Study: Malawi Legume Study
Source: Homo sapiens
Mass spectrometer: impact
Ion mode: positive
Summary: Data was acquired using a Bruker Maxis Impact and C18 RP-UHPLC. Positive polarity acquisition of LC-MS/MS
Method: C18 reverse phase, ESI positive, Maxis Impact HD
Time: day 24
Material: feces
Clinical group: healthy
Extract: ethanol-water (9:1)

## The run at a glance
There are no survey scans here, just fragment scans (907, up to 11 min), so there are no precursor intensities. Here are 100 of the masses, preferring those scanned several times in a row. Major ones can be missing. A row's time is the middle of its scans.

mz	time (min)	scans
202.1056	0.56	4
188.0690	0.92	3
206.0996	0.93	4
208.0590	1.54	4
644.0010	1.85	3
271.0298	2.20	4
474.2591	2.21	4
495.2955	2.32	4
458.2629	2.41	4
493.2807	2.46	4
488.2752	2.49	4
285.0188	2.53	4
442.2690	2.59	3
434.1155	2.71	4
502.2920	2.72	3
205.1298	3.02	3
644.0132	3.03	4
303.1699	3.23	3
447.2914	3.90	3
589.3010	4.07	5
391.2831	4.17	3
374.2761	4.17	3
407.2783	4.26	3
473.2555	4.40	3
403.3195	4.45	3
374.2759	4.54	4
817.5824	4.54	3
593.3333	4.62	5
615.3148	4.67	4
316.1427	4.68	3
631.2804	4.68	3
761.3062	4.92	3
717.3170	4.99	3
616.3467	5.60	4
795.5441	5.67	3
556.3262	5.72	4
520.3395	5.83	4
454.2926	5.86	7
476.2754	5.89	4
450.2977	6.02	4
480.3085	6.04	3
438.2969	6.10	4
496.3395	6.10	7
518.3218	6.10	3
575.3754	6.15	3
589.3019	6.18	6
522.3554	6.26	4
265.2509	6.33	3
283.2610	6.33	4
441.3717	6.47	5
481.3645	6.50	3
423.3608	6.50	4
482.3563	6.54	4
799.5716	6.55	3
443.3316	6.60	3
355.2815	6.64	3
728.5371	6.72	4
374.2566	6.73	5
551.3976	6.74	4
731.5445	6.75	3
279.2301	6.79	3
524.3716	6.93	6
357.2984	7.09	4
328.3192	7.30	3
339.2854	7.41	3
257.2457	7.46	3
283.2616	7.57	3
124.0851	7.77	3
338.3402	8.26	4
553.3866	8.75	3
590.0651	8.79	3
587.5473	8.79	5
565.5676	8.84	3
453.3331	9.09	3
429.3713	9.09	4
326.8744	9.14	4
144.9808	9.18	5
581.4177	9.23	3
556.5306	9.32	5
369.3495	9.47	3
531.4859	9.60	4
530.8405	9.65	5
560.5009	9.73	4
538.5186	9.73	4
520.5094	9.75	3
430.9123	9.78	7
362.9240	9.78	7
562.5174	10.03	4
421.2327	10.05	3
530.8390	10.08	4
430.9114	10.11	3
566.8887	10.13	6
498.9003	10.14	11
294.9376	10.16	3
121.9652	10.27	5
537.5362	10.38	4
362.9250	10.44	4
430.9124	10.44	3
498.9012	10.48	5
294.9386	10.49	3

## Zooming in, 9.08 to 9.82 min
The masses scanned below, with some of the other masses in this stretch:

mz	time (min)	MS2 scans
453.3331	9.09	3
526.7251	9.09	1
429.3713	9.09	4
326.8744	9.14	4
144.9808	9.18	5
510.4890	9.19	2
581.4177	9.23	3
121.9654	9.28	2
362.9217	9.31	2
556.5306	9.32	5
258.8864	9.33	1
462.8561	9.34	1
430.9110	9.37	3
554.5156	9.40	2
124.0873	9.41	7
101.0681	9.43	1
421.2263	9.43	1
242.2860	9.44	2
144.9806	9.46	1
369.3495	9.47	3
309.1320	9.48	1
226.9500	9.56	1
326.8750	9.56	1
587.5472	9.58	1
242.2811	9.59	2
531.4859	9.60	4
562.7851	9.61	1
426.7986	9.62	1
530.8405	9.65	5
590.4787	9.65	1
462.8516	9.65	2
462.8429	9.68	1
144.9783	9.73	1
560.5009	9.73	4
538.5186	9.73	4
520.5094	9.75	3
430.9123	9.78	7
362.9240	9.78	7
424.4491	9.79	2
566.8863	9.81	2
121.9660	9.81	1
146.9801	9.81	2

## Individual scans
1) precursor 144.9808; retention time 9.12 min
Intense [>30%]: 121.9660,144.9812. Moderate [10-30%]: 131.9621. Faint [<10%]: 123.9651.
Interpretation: Likely inorganic or metal-containing ion.

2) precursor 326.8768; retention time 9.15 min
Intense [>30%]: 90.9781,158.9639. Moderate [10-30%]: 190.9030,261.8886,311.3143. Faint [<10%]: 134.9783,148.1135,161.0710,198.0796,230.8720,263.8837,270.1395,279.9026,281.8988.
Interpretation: Likely inorganic or metal-containing ion.

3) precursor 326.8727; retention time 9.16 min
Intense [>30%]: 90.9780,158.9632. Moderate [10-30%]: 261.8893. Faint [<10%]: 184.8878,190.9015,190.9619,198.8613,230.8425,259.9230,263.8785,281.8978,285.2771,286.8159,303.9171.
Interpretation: Likely inorganic or metal-containing ion.

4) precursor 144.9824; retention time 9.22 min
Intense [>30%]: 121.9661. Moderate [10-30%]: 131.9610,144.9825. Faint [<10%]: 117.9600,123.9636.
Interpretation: Likely inorganic or metal-containing ion.

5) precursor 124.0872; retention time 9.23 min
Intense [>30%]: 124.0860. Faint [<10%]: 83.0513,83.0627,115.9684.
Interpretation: Tentative composition C6H10N3+. A better scan would help confirm this.

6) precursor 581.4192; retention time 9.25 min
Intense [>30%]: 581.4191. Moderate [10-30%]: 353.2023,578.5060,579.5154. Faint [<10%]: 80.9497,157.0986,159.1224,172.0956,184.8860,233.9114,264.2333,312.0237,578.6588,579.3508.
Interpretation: By mass alone: 159.1224 C6H15N4O+.

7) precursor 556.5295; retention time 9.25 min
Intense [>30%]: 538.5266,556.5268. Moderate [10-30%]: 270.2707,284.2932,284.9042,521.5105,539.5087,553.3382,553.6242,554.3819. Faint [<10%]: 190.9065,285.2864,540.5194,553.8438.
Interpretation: The ion is C34H70NO4+. A better scan would help confirm this.

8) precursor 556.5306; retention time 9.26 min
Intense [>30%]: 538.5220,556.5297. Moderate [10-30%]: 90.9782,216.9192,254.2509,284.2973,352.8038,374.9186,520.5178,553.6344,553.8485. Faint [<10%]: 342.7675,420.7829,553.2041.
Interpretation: Tentative composition C34H70NO4+.

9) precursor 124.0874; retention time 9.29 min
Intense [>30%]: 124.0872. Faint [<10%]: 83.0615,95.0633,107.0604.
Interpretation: The ion is C6H10N3+. A better scan would help confirm this.

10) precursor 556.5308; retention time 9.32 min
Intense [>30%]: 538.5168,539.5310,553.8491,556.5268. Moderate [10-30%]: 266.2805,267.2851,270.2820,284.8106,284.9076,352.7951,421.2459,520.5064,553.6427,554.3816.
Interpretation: The ion is C34H70NO4+.

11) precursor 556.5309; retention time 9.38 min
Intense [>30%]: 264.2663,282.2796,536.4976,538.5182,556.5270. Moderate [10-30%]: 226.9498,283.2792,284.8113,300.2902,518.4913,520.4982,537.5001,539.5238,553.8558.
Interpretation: Tentatively the lipid Cer 34:0;O3 (C34H69NO4, [M+H]+).
Peak formulas, by exact mass: 264.2663: C18H34N+; 282.2796: C18H36NO+; 300.2902: C18H38NO2+; 538.5182: C34H68NO3+ (H2O lost); 556.5270: C34H70NO4+ precursor

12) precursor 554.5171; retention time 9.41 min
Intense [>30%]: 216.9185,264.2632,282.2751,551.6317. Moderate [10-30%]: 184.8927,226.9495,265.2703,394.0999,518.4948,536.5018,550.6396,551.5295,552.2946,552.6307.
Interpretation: Tentative composition C34H68NO4+. Much of the strong signal is not assigned to this ion.

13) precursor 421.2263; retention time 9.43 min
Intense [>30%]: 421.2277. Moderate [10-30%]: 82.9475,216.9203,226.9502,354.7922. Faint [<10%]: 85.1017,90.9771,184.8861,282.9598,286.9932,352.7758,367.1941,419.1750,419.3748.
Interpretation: Neutral losses: 3 H2O to 367.1941. By mass alone: 85.1017 C6H13+.

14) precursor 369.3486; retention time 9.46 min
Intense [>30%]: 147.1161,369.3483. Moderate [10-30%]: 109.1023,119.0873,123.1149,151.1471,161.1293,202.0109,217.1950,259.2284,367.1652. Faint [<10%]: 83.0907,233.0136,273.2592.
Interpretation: The ion is C27H45+. A better scan would help confirm this.

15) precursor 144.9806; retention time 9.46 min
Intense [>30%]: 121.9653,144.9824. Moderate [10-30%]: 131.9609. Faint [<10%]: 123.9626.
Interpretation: Likely inorganic or metal-containing ion.

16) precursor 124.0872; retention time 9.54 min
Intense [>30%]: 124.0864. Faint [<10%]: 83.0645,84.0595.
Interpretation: Tentative composition C6H10N3+.

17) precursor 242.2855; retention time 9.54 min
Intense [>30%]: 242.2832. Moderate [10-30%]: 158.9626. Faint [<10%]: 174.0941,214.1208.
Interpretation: Tentative composition C16H36N+.

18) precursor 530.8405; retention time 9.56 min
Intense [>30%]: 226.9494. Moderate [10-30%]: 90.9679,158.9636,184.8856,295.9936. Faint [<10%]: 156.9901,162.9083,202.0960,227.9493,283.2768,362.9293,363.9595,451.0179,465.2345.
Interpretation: Likely salt cluster ion: C5H9O12Cl2Na7K+. A better scan would help confirm this.

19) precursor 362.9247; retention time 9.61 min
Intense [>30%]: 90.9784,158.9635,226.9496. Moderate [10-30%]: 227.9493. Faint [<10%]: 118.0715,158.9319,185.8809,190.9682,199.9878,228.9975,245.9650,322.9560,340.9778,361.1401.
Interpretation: Likely salt cluster ion.

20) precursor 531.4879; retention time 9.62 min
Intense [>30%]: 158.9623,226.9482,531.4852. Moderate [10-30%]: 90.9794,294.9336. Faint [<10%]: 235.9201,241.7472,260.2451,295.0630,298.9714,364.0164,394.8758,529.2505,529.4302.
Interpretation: The ion is C32H64N2NaO2+. This ion alone may not settle the call.

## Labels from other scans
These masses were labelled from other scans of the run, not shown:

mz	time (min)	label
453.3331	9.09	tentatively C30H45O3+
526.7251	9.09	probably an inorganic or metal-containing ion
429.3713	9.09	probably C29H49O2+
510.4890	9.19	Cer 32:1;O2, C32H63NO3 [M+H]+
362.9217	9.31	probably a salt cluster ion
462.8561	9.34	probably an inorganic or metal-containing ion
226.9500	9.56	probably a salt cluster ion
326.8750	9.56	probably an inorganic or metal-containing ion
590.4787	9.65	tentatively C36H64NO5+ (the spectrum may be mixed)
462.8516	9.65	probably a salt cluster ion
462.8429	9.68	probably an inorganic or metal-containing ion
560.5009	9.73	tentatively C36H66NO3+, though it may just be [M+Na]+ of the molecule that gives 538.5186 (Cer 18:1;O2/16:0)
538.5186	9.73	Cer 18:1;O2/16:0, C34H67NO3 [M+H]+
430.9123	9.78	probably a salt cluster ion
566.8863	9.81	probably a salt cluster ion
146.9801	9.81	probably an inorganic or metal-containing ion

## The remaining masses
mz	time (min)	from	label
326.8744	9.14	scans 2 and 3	probably an inorganic or metal-containing ion
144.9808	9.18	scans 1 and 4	probably an inorganic or metal-containing ion
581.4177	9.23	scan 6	unassigned
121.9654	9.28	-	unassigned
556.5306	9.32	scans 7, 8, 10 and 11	tentatively Cer 34:0;O3, C34H69NO4 [M+H]+
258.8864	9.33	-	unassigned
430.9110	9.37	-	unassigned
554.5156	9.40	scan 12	tentatively C34H68NO4+ (the spectrum may be mixed)
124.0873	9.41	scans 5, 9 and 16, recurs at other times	tentatively C6H10N3+ (perhaps background, or a peak's tail)
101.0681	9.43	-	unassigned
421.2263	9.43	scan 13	unassigned
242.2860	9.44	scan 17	tentatively C16H36N+
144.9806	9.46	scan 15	probably an inorganic or metal-containing ion
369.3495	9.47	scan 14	probably C27H45+
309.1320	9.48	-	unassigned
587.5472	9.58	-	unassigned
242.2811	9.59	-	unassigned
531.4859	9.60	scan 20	probably C32H64N2NaO2+
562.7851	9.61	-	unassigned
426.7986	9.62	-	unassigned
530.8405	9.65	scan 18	probably a salt cluster ion
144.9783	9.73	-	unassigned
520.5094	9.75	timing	probably [M+H-H2O]+ of the molecule that gives 538.5186 (Cer 18:1;O2/16:0)
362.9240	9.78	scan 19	probably a salt cluster ion
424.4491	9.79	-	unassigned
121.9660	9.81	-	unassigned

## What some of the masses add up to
- At 9.73 min, 2 masses probably come from one molecule, Cer 18:1;O2/16:0 (C34H67NO3): 538.5186 [M+H]+ and 520.5094 [M+H-H2O]+.